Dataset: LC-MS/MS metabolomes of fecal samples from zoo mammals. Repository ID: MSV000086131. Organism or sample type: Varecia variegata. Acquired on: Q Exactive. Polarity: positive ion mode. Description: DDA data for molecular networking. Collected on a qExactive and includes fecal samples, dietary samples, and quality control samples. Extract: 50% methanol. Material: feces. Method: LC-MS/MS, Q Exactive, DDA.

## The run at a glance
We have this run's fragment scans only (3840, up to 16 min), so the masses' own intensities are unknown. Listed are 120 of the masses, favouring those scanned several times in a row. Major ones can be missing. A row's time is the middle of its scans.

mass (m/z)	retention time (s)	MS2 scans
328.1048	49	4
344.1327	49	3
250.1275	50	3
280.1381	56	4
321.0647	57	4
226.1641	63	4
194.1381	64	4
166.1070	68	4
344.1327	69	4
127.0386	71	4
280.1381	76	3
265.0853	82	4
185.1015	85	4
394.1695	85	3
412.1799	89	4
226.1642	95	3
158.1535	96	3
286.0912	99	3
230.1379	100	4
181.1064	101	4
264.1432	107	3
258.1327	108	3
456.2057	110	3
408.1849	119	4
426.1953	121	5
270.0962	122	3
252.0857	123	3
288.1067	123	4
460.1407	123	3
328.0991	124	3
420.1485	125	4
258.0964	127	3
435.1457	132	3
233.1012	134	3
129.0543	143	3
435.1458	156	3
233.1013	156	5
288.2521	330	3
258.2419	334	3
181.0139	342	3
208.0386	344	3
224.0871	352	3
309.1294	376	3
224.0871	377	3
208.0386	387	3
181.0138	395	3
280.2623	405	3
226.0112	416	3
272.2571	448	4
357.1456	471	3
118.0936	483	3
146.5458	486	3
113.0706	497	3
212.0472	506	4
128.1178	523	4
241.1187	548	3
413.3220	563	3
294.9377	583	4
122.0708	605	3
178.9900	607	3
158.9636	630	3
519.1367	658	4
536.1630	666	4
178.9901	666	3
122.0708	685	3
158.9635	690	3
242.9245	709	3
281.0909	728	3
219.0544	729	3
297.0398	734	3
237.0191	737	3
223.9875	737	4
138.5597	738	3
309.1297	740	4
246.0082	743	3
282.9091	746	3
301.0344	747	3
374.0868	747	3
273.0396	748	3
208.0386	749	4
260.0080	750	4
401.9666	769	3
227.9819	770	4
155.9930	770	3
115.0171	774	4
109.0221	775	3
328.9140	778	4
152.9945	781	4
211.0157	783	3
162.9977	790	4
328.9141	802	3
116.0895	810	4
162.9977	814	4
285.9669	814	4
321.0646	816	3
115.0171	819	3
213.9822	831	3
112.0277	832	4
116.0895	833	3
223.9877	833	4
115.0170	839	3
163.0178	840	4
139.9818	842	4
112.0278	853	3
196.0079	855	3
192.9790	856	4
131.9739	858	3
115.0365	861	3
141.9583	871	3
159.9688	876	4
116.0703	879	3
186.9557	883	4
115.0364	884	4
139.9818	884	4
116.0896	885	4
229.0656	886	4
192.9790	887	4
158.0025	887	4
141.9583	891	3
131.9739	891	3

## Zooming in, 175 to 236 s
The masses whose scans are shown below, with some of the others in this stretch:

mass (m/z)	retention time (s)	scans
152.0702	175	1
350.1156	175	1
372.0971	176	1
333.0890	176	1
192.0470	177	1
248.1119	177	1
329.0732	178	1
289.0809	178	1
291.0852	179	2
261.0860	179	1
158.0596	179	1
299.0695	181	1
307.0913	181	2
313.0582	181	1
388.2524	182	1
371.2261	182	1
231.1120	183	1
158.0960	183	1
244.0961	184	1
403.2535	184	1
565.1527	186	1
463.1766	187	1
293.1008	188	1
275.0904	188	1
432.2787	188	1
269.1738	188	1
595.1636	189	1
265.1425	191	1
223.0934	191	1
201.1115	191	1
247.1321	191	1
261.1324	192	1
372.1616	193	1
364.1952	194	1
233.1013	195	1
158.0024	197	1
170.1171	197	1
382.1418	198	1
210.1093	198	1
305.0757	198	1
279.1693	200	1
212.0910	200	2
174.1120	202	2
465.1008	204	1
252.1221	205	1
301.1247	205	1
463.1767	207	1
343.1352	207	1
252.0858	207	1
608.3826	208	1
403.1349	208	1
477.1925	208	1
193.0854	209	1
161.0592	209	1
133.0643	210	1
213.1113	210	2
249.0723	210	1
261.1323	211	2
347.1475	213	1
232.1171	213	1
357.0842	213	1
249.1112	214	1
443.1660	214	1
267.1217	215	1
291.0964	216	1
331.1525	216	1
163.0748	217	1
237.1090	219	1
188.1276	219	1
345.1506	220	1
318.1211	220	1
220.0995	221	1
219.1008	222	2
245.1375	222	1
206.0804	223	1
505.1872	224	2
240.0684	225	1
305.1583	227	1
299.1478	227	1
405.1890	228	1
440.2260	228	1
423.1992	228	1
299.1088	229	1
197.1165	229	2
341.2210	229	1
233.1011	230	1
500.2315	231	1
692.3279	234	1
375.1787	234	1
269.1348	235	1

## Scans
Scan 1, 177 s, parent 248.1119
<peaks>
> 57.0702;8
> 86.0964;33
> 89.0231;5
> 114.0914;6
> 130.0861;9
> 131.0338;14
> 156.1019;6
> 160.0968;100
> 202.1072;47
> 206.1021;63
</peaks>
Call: Likely formula C10H17NO6 ([M+H]+, ion C10H18NO6+). Confidence 0.98. Class: Carboxylic acids and derivatives.
Annotated peaks: 57.0702 = C4H9+; 86.0964 = C5H12N+; 89.0231 = C3H5O3+; 114.0914 = C6H12NO+; 130.0861 = C6H12NO2+; 131.0338 = C5H7O4+; 156.1019 = C8H14NO2+ (loss of C2H4O4); 160.0968 = C7H14NO3+ (loss of C3H4O3); 202.1072 = C9H16NO4+ (loss of CH2O2); 206.1021 = C8H16NO5+ (loss of C2H2O)
Possible structures for C10H17NO6 [M+H]+ (probability): CC(=O)OCC(NC(C(=O)O)C(C)C)C(=O)O (in silico) 0.05; CC(=O)OC(CNC(C(=O)O)C(C)C)C(=O)O (in silico) 0.04; CCCC(NC(COC(C)=O)C(=O)O)C(=O)O (in silico) 0.03; other 0.88

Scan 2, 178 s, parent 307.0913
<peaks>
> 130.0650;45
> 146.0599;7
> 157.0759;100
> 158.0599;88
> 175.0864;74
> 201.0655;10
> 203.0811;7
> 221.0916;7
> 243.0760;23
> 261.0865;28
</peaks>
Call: Likely formula C14H14N2O6 ([M+H]+, ion C14H15N2O6+). Confidence 0.98.
Annotated peaks: 130.0650 = C9H8N+; 146.0599 = C9H8NO+; 157.0759 = C10H9N2+; 158.0599 = C10H8NO+; 175.0864 = C10H11N2O+; 201.0655 = C11H9N2O2+; 203.0811 = C11H11N2O2+; 221.0916 = C11H13N2O3+ (loss of C3H2O3); 243.0760 = C13H11N2O3+ (loss of CH2O2 + H2O); 261.0865 = C13H13N2O4+ (loss of CH2O2)

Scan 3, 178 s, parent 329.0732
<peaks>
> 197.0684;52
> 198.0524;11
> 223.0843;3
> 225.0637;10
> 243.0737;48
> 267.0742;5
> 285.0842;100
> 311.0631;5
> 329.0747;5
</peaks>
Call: Elutes with scan 2, and together they fit one molecule, C14H14N2O6, as [M+H]+ there and [M+Na]+ here. The ion is then C14H14N2NaO6+.
Annotated peaks: 197.0684 = C10H10N2NaO+; 198.0524 = C10H9NNaO2+; 225.0637 = C11H10N2NaO2+; 243.0737 = C11H12N2NaO3+ (loss of C3H2O3); 267.0742 = C13H12N2NaO3+ (loss of CH2O3); 285.0842 = C13H14N2NaO4+ (loss of CO2); 311.0631 = C14H12N2NaO5+ (loss of H2O); 329.0747 = C14H14N2NaO6+ precursor

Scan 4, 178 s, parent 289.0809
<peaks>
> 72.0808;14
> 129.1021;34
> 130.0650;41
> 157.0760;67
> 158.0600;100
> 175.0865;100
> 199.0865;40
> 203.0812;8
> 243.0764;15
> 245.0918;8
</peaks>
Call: Elutes with scan 2, and the two masses fit one molecule, C14H14N2O6, as [M+H]+ there and [M+H-H2O]+ here. That would make the ion C14H13N2O5+.
Annotated peaks: 130.0650 = C9H8N+; 157.0760 = C10H9N2+; 158.0600 = C10H8NO+; 175.0865 = C10H11N2O+; 199.0865 = C12H11N2O+ (loss of C2H2O4); 203.0812 = C11H11N2O2+ (loss of C3H2O3); 243.0764 = C13H11N2O3+ (loss of CH2O2); 245.0918 = C13H13N2O3+ (loss of CO2)

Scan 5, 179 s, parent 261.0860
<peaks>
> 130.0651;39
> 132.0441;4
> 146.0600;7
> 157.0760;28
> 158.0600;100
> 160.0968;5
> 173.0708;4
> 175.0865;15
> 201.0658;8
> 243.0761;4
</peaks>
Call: Composition C13H13N2O4+; not identified further. Confidence 0.99.
Annotated peaks: 130.0651 = C9H8N+; 146.0600 = C9H8NO+; 157.0760 = C10H9N2+; 158.0600 = C10H8NO+; 175.0865 = C10H11N2O+ (loss of C3H2O3); 201.0658 = C11H9N2O2+ (loss of C2H4O2)

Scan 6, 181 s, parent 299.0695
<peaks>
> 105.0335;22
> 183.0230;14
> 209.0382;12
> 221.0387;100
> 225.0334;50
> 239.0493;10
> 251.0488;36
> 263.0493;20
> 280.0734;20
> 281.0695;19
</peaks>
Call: Candidate ion formulas, none certain: C20H11O3+, score 0.67. Neutral losses: 2 H2O to 263.0493.

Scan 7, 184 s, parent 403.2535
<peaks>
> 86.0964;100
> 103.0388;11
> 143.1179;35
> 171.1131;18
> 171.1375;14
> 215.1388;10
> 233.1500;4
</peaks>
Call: Likely formula C18H34N4O6 ([M+H]+, ion C18H35N4O6+). Confidence 0.96. Class: Polypeptides.
Annotated peaks: 86.0964 = C5H12N+; 103.0388 = C4H7O3+; 143.1179 = C7H15N2O+; 171.1131 = C8H15N2O2+; 171.1375 = C10H19O2+; 215.1388 = C10H19N2O3+; 233.1500 = C10H21N2O4+

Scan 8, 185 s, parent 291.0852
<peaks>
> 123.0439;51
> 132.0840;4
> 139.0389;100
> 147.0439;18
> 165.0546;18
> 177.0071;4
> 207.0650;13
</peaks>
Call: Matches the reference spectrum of epicatechin. Formula C15H14O6, ion [M+H]+, structure Oc1cc(O)c2c(c1)OC(c1ccc(O)c(O)c1)C(O)C2. Ambiguous: 3`,4,4`,5,7-Pentahydroxyflavan (Oc1cc(O)c2c(c1)OC(c1ccc(O)c(O)c1)CC2O) fits too. (Phenylpropanoids and polyketides > Flavonoids).
Annotated peaks: 123.0439 = C7H7O2+; 139.0389 = C7H7O3+; 147.0439 = C9H7O2+; 165.0546 = C9H9O3+; 207.0650 = C11H11O4+ (loss of C4H4O2)

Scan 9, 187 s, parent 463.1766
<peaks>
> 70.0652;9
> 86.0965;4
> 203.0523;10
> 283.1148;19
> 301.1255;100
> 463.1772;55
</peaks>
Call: Likely formula C18H32O12 ([M+Na]+, ion C18H32NaO12+). Confidence 0.92.
Annotated peaks: 203.0523 = C6H12NaO6+; 283.1148 = C12H20NaO6+; 301.1255 = C12H22NaO7+; 463.1772 = C18H32NaO12+ precursor

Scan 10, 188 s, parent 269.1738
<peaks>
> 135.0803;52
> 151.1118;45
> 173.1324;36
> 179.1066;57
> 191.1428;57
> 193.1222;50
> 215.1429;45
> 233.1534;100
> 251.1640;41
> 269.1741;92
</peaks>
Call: Level 3: related to the [M+H]+ ion of Verrucarol, CC1=CC2OC3CC(O)C(C)(C2(CO)CC1)C31CO1, with +H2 (+2.0157 Da). 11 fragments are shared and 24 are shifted. Likely C15H24O4, observed as [M+H]+. The scaffold is a hypothesis.
Annotated peaks: 135.0803 = C9H11O+; 173.1324 = C13H17+; 191.1428 = C13H19O+ (loss of C2H6O3); 215.1429 = C15H19O+ (loss of 3 H2O); 233.1534 = C15H21O2+ (loss of 2 H2O); 251.1640 = C15H23O3+ (loss of H2O); 269.1741 = C15H25O4+ precursor

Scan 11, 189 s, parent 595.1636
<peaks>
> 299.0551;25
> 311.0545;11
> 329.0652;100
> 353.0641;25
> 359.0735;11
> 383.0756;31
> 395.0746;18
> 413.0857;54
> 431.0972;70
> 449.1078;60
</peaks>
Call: Composition C27H31O15+; not identified further. Confidence 1.00.
Annotated peaks: 299.0551 = C16H11O6+; 311.0545 = C17H11O6+; 329.0652 = C17H13O7+; 383.0756 = C20H15O8+; 413.0857 = C21H17O9+; 431.0972 = C21H19O10+; 449.1078 = C21H21O11+

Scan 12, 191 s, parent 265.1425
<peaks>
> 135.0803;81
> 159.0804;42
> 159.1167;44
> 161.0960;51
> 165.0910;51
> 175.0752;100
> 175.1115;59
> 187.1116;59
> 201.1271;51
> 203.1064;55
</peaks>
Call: Composition C15H21O4+; not identified further. Confidence 1.00.
Annotated peaks: 135.0803 = C9H11O+; 159.0804 = C11H11O+; 159.1167 = C12H15+; 161.0960 = C11H13O+; 165.0910 = C10H13O2+; 175.0752 = C11H11O2+ (loss of C4H10O2); 175.1115 = C12H15O+ (loss of C3H6O3); 187.1116 = C13H15O+ (loss of C2H6O3); 201.1271 = C14H17O+ (loss of CH2O2 + H2O); 203.1064 = C13H15O2+ (loss of C2H6O2)

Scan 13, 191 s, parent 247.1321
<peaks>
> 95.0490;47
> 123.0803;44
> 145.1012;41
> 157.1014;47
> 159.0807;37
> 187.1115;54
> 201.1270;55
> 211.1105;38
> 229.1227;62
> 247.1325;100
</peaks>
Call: Composition C15H19O3+; not identified further. Confidence 1.00.
Annotated peaks: 95.0490 = C6H7O+; 123.0803 = C8H11O+; 145.1012 = C11H13+; 157.1014 = C12H13+ (loss of C3H6O3); 159.0807 = C11H11O+ (loss of C4H8O2); 187.1115 = C13H15O+ (loss of C2H4O2); 201.1270 = C14H17O+ (loss of CH2O2); 229.1227 = C15H17O2+ (loss of H2O); 247.1325 = C15H19O3+ precursor

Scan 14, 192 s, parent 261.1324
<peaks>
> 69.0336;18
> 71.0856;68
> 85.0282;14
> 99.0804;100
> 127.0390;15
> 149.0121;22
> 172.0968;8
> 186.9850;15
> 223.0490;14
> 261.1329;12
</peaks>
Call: Composition C12H21O6+; not identified further. Confidence 1.00.
Annotated peaks: 69.0336 = C4H5O+; 71.0856 = C5H11+; 85.0282 = C4H5O2+; 99.0804 = C6H11O+; 127.0390 = C6H7O3+; 261.1329 = C12H21O6+ precursor

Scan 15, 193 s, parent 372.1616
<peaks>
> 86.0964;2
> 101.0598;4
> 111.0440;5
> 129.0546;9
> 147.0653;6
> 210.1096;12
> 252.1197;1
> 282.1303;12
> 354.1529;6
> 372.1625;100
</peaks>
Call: Candidate ion formulas, none certain: C15H27NNaO8+, score 0.81. If right, neutral C15H27NO8, [M+Na]+. Under C15H27NNaO8+: assigned ions: 354.1529 C15H25NNaO7+, 282.1303 C12H21NNaO5+, 252.1197 C11H19NNaO4+, 210.1096 C9H17NNaO3+, 147.0653 C6H11O4+, 129.0546 C6H9O3+, 111.0440 C6H7O2+, 101.0598 C5H9O2+, 86.0964 C5H12N+. Neutral losses: H2O to 354.1529, C6H10O5 to 210.1096.

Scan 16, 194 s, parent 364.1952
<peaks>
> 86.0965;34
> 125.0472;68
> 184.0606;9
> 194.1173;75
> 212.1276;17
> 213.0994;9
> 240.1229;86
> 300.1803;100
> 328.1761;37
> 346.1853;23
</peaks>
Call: Composition C16H30NO8+; not identified further. Confidence 0.99.
Annotated peaks: 86.0965 = C5H12N+; 125.0472 = C6H7NO2+•; 184.0606 = C8H10NO4+; 194.1173 = C11H16NO2+; 212.1276 = C11H18NO3+; 300.1803 = C15H26NO5+ (loss of CH2O2 + H2O); 328.1761 = C16H26NO6+ (loss of 2 H2O); 346.1853 = C16H28NO7+ (loss of H2O)

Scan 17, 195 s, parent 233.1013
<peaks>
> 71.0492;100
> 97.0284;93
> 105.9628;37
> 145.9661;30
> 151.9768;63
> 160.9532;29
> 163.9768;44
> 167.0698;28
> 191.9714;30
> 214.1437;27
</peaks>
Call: Best ion formula, uncertain: C10H17O6+.

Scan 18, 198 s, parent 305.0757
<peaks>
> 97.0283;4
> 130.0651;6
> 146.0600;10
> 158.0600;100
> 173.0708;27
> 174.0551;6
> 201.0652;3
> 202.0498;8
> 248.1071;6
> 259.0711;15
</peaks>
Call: Likely formula C14H12N2O6 ([M+H]+, ion C14H13N2O6+). Confidence 0.89.
Annotated peaks: 97.0283 = C5H5O2+; 130.0651 = C9H8N+; 146.0600 = C9H8NO+; 158.0600 = C10H8NO+; 173.0708 = C10H9N2O+; 174.0551 = C10H8NO2+; 202.0498 = C11H8NO3+; 259.0711 = C13H11N2O4+ (loss of CH2O2)

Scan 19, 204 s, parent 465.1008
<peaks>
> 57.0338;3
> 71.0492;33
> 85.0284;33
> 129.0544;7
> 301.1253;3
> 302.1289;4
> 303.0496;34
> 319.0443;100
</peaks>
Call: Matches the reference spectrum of Myricitrin. Formula C21H20O12, ion [M+H]+, structure CC1OC(Oc2c(-c3cc(O)c(O)c(O)c3)oc3cc(O)cc(O)c3c2=O)C(O)C(O)C1O. Regioisomers cannot be ruled out by MS2. Compound class: Phenylpropanoids and polyketides / Flavonoids.
Annotated peaks: 57.0338 = C3H5O+; 71.0492 = C4H7O+; 85.0284 = C4H5O2+; 129.0544 = C6H9O3+; 303.0496 = C15H11O7+; 319.0443 = C15H11O8+

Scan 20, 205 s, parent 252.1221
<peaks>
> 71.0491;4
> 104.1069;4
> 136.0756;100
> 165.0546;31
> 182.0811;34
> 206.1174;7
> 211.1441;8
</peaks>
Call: Neutral formula C13H17NO4 ([M+H]+); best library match Tyr-C4:0, SMILES CCCC(=O)NC(Cc1ccc(O)cc1)C(=O)O.
Annotated peaks: 71.0491 = C4H7O+ from *C(=O)CCC; 136.0756 = C8H10NO+ tyrosine immonium; 165.0546 = C9H9O3+ from *C(Cc1ccc(O)cc1)C(=O)O; 182.0811 = C9H12NO3+ from *NC(Cc1ccc(O)cc1)C(=O)O; 206.1174 = C12H16NO2+ (loss of CH2O2)

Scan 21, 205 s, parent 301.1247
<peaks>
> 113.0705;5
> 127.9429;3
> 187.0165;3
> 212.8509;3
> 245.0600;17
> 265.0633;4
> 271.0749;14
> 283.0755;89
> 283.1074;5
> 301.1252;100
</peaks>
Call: Best ion formula, uncertain: C12H22NaO7+. Another ion of the same compound would help confirm this.

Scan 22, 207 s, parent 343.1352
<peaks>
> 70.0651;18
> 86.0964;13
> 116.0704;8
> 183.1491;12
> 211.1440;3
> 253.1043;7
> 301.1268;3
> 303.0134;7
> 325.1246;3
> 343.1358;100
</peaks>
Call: Neutral losses: H2O to 325.1246, C2H2O to 301.1268. Small ions: 116.0704 C5H10NO2+, 86.0964 C5H12N+, 70.0651 C4H8N+.

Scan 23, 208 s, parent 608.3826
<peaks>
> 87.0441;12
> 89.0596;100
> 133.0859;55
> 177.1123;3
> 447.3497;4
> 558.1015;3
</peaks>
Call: HO-PEG13-OH, OCCOCCOCCOCCOCCOCCOCCOCCOCCOCCOCCOCCOCCO; C26H54O14, [M+NH4]+. No standard was run. Confidence 0.96. Class: Organooxygen compounds.
Annotated peaks: 87.0441 = C4H7O2+; 89.0596 = C4H9O2+ from *CCOCCO; 133.0859 = C6H13O3+ from *CCOCCOCCO
Possible structures for C26H54O14 [M+NH4]+ (probability): HO-PEG13-OH, OCCOCCOCCOCCOCCOCCOCCOCCOCCOCCOCCOCCOCCO 0.96; other 0.04

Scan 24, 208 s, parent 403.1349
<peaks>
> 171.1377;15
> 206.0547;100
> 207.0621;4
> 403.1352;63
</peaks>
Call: Tentatively COc1cc(C(O)C(CO)Oc2c(OC)cc(CO)cc2OC)ccc1O (C19H24O8, [M+Na]+). Confidence 0.56. Class: Dibenzylbutane lignans.
Annotated peaks: 171.1377 = C10H19O2+; 206.0547 = C9H11NaO4+•; 403.1352 = C19H24NaO8+ precursor
Possible structures for C19H24O8 [M+Na]+ (probability): COc1cc(C(O)C(CO)Oc2c(OC)cc(CO)cc2OC)ccc1O 0.56; other 0.44

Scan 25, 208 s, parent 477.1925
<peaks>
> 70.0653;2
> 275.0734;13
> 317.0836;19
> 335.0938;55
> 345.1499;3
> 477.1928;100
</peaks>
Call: Likely formula C19H34O12 ([M+Na]+, ion C19H34NaO12+). Confidence 0.93. Class: Fatty Acyls.
Annotated peaks: 275.0734 = C9H16NaO8+; 317.0836 = C11H18NaO9+; 335.0938 = C11H20NaO10+; 477.1928 = C19H34NaO12+ precursor

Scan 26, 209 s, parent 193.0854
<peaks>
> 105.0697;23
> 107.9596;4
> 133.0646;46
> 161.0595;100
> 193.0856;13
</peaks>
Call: Composition C11H13O3+; not identified further. Confidence 1.00. Class: Phenols.
Annotated peaks: 105.0697 = C8H9+ (loss of C3H4O3); 133.0646 = C9H9O+ (loss of C2H4O2); 161.0595 = C10H9O2+ (loss of CH4O); 193.0856 = C11H13O3+ precursor

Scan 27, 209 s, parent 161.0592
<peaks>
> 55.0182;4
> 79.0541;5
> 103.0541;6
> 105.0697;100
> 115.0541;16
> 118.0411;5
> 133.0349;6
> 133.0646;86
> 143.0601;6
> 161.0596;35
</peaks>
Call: Composition C10H9O2+; not identified further. Confidence 1.00.
Annotated peaks: 55.0182 = C3H3O+; 79.0541 = C6H7+ (loss of C4H2O2); 103.0541 = C8H7+ (loss of C2H2O2); 105.0697 = C8H9+ (loss of C2O2); 115.0541 = C9H7+ (loss of CH2O2); 133.0646 = C9H9O+ (loss of CO); 161.0596 = C10H9O2+ precursor

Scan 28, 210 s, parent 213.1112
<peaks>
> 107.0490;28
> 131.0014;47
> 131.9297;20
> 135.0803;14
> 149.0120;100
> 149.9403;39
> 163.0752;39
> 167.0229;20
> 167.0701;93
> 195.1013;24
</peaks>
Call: Best ion formula, uncertain: C11H17O4+. Another ion of the same compound would help confirm this. Some main peaks are unassigned, so the spectrum may be mixed.

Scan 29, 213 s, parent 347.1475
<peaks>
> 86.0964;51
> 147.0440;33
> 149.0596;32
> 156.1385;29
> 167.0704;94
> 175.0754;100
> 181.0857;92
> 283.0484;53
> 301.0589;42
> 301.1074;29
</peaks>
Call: Neutral losses: C2H6O to 301.1074. Small ions: 167.0704 C9H11O3+, 156.1385 C9H18NO+, 86.0964 C5H12N+.

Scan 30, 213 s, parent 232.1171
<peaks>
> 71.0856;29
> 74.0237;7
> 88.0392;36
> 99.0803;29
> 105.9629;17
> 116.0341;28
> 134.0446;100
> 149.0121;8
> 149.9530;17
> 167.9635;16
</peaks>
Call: [M+H]+ of C10H17NO5; a weak lead is Asp-C6:0, CCCCCC(=O)NC(CC(=O)O)C(=O)O or something close to it. Confidence 0.67. Class: Carboxylic acids and derivatives.
Annotated peaks: 71.0856 = C5H11+; 74.0237 = C2H4NO2+; 88.0392 = C3H6NO2+; 99.0803 = C6H11O+; 116.0341 = C4H6NO3+; 134.0446 = C4H8NO4+ (loss of C6H10O)
Possible structures for C10H17NO5 [M+H]+ (probability): Asp-C6:0, CCCCCC(=O)NC(CC(=O)O)C(=O)O 0.23; other 0.77

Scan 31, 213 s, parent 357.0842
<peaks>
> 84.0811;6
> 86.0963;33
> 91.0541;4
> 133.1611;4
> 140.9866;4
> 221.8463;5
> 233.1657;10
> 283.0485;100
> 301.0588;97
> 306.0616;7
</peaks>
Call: Small ions: 86.0963 C5H12N+, 84.0811 C5H10N+.

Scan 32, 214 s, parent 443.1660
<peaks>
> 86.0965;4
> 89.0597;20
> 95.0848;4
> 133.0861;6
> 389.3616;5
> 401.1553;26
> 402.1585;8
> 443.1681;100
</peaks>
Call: Small ions: 133.0861 C6H13O3+, 89.0597 C4H9O2+, 86.0965 C5H12N+.

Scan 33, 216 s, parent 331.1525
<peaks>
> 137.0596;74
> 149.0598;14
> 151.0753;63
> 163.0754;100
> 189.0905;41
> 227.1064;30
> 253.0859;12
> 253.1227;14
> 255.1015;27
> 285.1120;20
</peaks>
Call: Likely formula C19H22O5 ([M+H]+, ion C19H23O5+). Confidence 0.93.
Annotated peaks: 137.0596 = C8H9O2+; 149.0598 = C9H9O2+; 151.0753 = C9H11O2+; 163.0754 = C10H11O2+; 189.0905 = C12H13O2+; 227.1064 = C15H15O2+; 253.0859 = C16H13O3+; 253.1227 = C17H17O2+ (loss of C2H6O3); 255.1015 = C16H15O3+ (loss of C3H8O2); 285.1120 = C17H17O4+ (loss of C2H6O)

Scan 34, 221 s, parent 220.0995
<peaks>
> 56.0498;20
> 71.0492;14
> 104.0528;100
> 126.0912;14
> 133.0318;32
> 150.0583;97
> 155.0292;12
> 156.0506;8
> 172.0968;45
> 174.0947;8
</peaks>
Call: [M+H]+ of Met-C4:0 (C9H17NO3S); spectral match. CCCC(=O)NC(CCSC)C(=O)O.
Annotated peaks: 56.0498 = C3H6N+; 71.0492 = C4H7O+ from *C(=O)CCC; 104.0528 = C4H10NS+; 126.0912 = C7H12NO+ (loss of C2H6O2S); 133.0318 = C5H9O2S+ from *C(CCSC)C(=O)O; 150.0583 = C5H12NO2S+ from *NC(CCSC)C(=O)O; 172.0968 = C8H14NO3+ (loss of CH4S); 174.0947 = C8H16NOS+ (loss of CH2O2)

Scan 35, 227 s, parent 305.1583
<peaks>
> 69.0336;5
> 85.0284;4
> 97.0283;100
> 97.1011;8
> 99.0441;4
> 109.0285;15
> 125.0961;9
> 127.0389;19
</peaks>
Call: Composition C14H25O7+; not identified further. Confidence 0.99.
Annotated peaks: 69.0336 = C4H5O+; 85.0284 = C4H5O2+; 97.0283 = C5H5O2+; 97.1011 = C7H13+; 99.0441 = C5H7O2+; 109.0285 = C6H5O2+; 125.0961 = C8H13O+; 127.0389 = C6H7O3+

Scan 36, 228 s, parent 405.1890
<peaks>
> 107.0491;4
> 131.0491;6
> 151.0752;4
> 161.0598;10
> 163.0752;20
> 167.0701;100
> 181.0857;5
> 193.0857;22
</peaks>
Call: Composition C22H29O7+; not identified further. Confidence 1.00.
Annotated peaks: 107.0491 = C7H7O+; 131.0491 = C9H7O+; 151.0752 = C9H11O2+; 161.0598 = C10H9O2+; 163.0752 = C10H11O2+; 167.0701 = C9H11O3+; 181.0857 = C10H13O3+; 193.0857 = C11H13O3+

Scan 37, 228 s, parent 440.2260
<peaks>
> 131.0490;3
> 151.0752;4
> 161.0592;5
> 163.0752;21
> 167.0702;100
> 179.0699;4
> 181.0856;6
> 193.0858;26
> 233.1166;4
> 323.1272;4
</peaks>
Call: Tentatively 5,5'-Dimethoxysecoisolariciresinol, COc1cc(CC(CO)C(CO)Cc2cc(OC)c(O)c(OC)c2)cc(OC)c1O (C22H30O8, [M+NH4]+). Confidence 0.54. Class: Dibenzylbutane lignans.
Annotated peaks: 161.0592 = C10H9O2+; 163.0752 = C10H11O2+; 167.0702 = C9H11O3+; 181.0856 = C10H13O3+; 193.0858 = C11H13O3+; 233.1166 = C14H17O3+
Possible structures for C22H30O8 [M+NH4]+ (probability): 5,5'-Dimethoxysecoisolariciresinol, COc1cc(CC(CO)C(CO)Cc2cc(OC)c(O)c(OC)c2)cc(OC)c1O 0.54; other 0.46

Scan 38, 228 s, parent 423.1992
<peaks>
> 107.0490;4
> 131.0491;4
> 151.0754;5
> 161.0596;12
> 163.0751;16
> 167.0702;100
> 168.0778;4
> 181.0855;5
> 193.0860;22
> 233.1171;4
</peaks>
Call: Elutes with scan 37, and together they fit one molecule, C22H30O8, as [M+NH4]+ there and [M+H]+ here. Tentatively 5,5'-Dimethoxysecoisolariciresinol, COc1cc(CC(CO)C(CO)Cc2cc(OC)c(O)c(OC)c2)cc(OC)c1O (C22H30O8, [M+H]+). Confidence 0.55. Class: Dibenzylbutane lignans.
Annotated peaks: 107.0490 = C7H7O+; 131.0491 = C9H7O+; 151.0754 = C9H11O2+; 161.0596 = C10H9O2+; 163.0751 = C10H11O2+; 167.0702 = C9H11O3+; 181.0855 = C10H13O3+; 193.0860 = C11H13O3+; 233.1171 = C14H17O3+
Possible structures for C22H30O8 [M+H]+ (probability): 5,5'-Dimethoxysecoisolariciresinol, COc1cc(CC(CO)C(CO)Cc2cc(OC)c(O)c(OC)c2)cc(OC)c1O 0.55; COc1cc(CC(O)C(O)CC(O)CCc2cc(OC)c(O)c(OC)c2)ccc1O 0.04; other 0.41

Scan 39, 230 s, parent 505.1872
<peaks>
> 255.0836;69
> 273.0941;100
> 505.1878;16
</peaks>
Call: Best ion formula, uncertain: C20H34NaO13+. Confidence 0.77.
Annotated peaks: 255.0836 = C10H16NaO6+; 273.0941 = C10H18NaO7+; 505.1878 = C20H34NaO13+ precursor

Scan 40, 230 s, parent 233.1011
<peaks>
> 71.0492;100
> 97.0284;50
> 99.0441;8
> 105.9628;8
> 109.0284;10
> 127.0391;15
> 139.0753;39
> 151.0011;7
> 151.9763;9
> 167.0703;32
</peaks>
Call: Best ion formula, uncertain: C10H17O6+. The call may need more than this one scan. Confidence 0.84.
Annotated peaks: 71.0492 = C4H7O+; 97.0284 = C5H5O2+; 99.0441 = C5H7O2+; 109.0284 = C6H5O2+; 127.0391 = C6H7O3+; 139.0753 = C8H11O2+ (loss of C2H6O4); 167.0703 = C9H11O3+

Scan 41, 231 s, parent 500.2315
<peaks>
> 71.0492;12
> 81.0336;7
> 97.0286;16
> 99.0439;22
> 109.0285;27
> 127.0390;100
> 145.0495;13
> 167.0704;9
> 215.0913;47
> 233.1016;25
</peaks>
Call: Likely formula C20H34O13 ([M+NH4]+, ion C20H38NO13+). Confidence 1.00. Class: Saccharolipids.
Annotated peaks: 71.0492 = C4H7O+; 81.0336 = C5H5O+; 97.0286 = C5H5O2+; 99.0439 = C5H7O2+; 109.0285 = C6H5O2+; 127.0390 = C6H7O3+; 145.0495 = C6H9O4+; 167.0704 = C9H11O3+; 215.0913 = C10H15O5+; 233.1016 = C10H17O6+
Possible structures for C20H34O13 [M+NH4]+ (probability): CCCC(=O)OCC1OC(OC2OC(COC(=O)CCC)C(O)C(O)C2O)C(O)C(O)C1O 0.17; CC(C)C(=O)OC1C(OC2OC(CO)C(O)C(O)C2O)OC(CO)C(O)C1OC(=O)C(C)C 0.04; CC(C)C(=O)OCC1OC(OC2OC(COC(=O)C(C)C)C(O)C(O)C2O)C(O)C(O)C1O 0.04; other 0.75

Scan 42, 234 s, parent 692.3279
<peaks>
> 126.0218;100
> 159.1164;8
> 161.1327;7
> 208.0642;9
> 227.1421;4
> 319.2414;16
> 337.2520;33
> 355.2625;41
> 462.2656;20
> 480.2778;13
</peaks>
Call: Likely formula C32H53NO13S ([M+H]+, ion C32H54NO13S+). Confidence 0.91. Class: Steroids and steroid derivatives.
Annotated peaks: 126.0218 = C2H8NO3S+; 159.1164 = C12H15+; 161.1327 = C12H17+; 208.0642 = C7H14NO4S+; 319.2414 = C24H31+; 337.2520 = C24H33O+; 355.2625 = C24H35O2+; 462.2656 = C26H40NO4S+; 480.2778 = C26H42NO5S+

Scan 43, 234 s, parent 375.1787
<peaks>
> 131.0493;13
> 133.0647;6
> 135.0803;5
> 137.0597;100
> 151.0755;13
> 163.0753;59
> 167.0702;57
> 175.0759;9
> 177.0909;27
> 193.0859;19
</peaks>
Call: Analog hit: Secoisolariciresinol | COc1cc(CC(CO)C(CO)Cc2ccc(O)c(OC)c2)ccc1O | [M+H-H2O]+ | delta +30.0106 | +CH2O. (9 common, 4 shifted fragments) Ion formula C21H27O6+. The formula is firmer than the structure.
Annotated peaks: 131.0493 = C9H7O+; 133.0647 = C9H9O+; 135.0803 = C9H11O+; 137.0597 = C8H9O2+; 151.0755 = C9H11O2+; 163.0753 = C10H11O2+; 167.0702 = C9H11O3+; 175.0759 = C11H11O2+; 177.0909 = C11H13O2+; 193.0859 = C11H13O3+

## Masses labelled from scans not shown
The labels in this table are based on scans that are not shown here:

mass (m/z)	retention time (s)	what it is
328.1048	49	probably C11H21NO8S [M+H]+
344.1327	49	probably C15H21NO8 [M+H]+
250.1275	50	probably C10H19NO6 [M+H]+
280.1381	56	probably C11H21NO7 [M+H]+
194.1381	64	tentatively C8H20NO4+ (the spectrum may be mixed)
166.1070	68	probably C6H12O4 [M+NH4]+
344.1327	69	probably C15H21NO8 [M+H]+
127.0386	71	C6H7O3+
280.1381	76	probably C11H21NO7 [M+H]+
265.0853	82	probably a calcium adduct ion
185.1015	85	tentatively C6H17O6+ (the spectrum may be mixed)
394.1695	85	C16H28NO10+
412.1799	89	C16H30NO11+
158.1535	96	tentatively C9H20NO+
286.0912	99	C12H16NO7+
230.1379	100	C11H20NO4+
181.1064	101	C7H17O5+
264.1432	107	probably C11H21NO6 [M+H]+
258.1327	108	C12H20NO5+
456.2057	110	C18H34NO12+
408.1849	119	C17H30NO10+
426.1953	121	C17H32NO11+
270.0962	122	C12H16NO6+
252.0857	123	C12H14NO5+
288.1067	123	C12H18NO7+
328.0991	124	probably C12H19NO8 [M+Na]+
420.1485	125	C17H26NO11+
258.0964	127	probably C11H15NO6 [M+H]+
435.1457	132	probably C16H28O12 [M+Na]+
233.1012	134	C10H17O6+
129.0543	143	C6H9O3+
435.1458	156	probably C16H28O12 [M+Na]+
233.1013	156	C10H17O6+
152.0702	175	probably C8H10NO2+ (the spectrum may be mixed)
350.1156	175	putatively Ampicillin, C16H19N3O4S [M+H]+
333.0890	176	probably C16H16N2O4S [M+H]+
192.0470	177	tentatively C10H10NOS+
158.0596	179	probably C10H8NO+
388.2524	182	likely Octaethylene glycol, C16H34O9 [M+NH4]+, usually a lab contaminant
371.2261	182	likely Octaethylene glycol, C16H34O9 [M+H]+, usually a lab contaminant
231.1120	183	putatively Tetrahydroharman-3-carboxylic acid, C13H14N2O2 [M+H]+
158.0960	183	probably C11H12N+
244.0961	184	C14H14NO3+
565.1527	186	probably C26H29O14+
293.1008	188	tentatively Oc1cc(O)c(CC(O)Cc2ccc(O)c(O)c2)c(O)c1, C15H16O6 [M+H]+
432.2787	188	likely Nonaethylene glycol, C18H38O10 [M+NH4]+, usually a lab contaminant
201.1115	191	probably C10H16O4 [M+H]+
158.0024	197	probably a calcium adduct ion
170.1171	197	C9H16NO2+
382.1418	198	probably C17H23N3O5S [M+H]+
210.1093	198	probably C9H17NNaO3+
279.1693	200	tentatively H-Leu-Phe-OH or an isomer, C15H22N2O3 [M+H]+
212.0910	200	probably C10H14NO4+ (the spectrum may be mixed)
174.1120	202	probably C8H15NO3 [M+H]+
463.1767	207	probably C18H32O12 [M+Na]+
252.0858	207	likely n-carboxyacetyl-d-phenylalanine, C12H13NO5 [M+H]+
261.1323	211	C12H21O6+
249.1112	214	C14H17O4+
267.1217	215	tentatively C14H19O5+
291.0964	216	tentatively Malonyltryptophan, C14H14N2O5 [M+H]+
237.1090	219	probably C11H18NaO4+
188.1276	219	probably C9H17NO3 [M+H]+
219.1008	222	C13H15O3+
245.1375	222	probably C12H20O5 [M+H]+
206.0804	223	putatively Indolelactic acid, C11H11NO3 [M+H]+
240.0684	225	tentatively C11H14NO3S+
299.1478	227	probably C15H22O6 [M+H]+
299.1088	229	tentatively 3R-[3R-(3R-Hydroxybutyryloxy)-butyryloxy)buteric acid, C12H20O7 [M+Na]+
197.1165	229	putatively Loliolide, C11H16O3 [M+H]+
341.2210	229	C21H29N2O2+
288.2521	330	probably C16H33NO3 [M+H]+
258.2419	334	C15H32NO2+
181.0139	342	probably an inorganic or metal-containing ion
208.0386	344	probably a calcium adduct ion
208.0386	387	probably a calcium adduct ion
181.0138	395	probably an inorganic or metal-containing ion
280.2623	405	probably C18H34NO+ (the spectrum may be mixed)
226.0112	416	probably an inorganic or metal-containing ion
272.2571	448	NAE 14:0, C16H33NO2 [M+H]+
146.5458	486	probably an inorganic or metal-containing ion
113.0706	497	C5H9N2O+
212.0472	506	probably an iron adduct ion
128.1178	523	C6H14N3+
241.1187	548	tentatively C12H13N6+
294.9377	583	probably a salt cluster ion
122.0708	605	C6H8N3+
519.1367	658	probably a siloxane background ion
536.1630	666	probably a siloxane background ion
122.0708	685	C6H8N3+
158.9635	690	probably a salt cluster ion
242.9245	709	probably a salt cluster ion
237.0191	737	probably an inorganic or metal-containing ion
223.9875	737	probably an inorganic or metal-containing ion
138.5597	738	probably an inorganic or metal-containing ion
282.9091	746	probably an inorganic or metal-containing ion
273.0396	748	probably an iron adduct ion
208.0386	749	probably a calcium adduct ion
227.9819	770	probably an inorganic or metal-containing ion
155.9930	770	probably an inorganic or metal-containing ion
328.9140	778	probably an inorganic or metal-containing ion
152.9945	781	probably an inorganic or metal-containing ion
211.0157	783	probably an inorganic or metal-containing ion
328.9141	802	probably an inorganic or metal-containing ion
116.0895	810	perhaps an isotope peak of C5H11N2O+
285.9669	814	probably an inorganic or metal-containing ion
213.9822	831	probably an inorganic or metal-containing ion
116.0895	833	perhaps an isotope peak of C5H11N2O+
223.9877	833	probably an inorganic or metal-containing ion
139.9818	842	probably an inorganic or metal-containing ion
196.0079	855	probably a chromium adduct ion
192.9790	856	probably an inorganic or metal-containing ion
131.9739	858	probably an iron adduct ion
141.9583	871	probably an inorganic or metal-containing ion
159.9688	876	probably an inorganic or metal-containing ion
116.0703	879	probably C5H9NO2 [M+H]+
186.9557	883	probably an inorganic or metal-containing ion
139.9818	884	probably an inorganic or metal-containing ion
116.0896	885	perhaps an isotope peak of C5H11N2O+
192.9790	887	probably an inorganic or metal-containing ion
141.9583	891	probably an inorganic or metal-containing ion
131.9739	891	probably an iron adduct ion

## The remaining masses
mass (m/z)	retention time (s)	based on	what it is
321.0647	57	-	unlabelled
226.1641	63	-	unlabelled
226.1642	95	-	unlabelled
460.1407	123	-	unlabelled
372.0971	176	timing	probably [M+Na]+ of the molecule that gives 350.1156 (putatively Ampicillin)
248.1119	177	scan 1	probably C10H17NO6 [M+H]+
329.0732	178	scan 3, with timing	probably [M+Na]+ of the molecule that gives 307.0913 (C14H14N2O6)
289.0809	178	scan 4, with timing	probably [M+H-H2O]+ of the molecule that gives 307.0913 (C14H14N2O6)
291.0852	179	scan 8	putatively epicatechin or an isomer, C15H14O6 [M+H]+
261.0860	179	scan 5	C13H13N2O4+
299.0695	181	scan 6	unlabelled
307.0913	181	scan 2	probably C14H14N2O6 [M+H]+
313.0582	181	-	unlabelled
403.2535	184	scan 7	probably C18H34N4O6 [M+H]+
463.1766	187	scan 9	probably C18H32O12 [M+Na]+
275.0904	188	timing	probably [M+H-H2O]+ of the molecule that gives 293.1008 (tentatively Oc1cc(O)c(CC(O)Cc2ccc(O)c(O)c2)c(O)c1)
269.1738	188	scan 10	probably C15H24O4 [M+H]+
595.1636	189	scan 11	C27H31O15+
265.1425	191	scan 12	C15H21O4+
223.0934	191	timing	probably [M+Na]+ of the molecule that gives 201.1115 (C10H16O4)
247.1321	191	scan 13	C15H19O3+
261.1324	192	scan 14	C12H21O6+
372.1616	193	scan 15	unlabelled
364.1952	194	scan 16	C16H30NO8+
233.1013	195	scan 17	tentatively C10H17O6+
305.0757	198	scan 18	probably C14H12N2O6 [M+H]+
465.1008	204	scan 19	putatively Myricitrin or an isomer, C21H20O12 [M+H]+
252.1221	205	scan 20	putatively Tyr-C4:0, C13H17NO4 [M+H]+
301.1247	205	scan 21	tentatively C12H22NaO7+
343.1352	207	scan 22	unlabelled
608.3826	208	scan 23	HO-PEG13-OH, C26H54O14 [M+NH4]+, usually a lab contaminant
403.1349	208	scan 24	tentatively COc1cc(C(O)C(CO)Oc2c(OC)cc(CO)cc2OC)ccc1O, C19H24O8 [M+Na]+
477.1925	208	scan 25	probably C19H34O12 [M+Na]+
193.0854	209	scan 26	C11H13O3+
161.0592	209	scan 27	C10H9O2+
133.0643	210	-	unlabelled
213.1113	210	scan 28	tentatively C11H17O4+ (the spectrum may be mixed)
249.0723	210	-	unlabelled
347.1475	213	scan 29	unlabelled
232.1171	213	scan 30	tentatively Asp-C6:0 or an isomer, C10H17NO5 [M+H]+
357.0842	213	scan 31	unlabelled
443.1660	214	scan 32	unlabelled
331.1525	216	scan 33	probably C19H22O5 [M+H]+
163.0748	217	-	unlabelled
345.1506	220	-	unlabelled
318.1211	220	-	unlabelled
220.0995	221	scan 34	putatively Met-C4:0, C9H17NO3S [M+H]+
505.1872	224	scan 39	tentatively C20H34NaO13+
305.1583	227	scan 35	C14H25O7+
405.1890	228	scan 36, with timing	probably [M+H-H2O]+ of the molecule that gives 423.1992 (tentatively 5,5'-Dimethoxysecoisolariciresinol)
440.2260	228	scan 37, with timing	probably [M+NH4]+ of the molecule that gives 423.1992 (tentatively 5,5'-Dimethoxysecoisolariciresinol)
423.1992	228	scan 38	tentatively 5,5'-Dimethoxysecoisolariciresinol, C22H30O8 [M+H]+
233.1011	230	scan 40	tentatively C10H17O6+
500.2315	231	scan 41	probably C20H34O13 [M+NH4]+
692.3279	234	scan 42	probably C32H53NO13S [M+H]+
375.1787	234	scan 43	C21H27O6+
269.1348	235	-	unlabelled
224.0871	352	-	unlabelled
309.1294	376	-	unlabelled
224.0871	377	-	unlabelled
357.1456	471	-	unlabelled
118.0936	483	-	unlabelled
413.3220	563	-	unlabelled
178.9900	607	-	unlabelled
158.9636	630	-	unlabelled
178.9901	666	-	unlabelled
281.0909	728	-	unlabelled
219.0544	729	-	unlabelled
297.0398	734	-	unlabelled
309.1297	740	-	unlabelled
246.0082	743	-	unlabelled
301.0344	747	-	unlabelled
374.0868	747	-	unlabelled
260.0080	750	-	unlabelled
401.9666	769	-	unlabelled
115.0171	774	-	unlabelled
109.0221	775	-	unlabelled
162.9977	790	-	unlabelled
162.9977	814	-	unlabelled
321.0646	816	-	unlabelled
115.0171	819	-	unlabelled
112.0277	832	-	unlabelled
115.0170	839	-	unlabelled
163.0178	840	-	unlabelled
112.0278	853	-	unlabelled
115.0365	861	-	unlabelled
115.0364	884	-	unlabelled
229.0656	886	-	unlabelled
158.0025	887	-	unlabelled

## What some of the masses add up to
- At 175 s, 2 masses probably come from one molecule, putatively Ampicillin (C16H19N3O4S): 350.1156 [M+H]+ and 372.0971 [M+Na]+.
- At 181 s, 3 masses probably come from one molecule, C14H14N2O6: 307.0913 [M+H]+, 329.0732 [M+Na]+ and 289.0809 [M+H-H2O]+.
- At 188 s, 2 masses probably come from one molecule, tentatively Oc1cc(O)c(CC(O)Cc2ccc(O)c(O)c2)c(O)c1 (C15H16O6): 293.1008 [M+H]+ and 275.0904 [M+H-H2O]+.
- At 191 s, 2 masses probably come from one molecule, C10H16O4: 201.1115 [M+H]+ and 223.0934 [M+Na]+.
- At 228 s, 3 masses probably come from one molecule, tentatively 5,5'-Dimethoxysecoisolariciresinol (C22H30O8): 423.1992 [M+H]+, 440.2260 [M+NH4]+ and 405.1890 [M+H-H2O]+.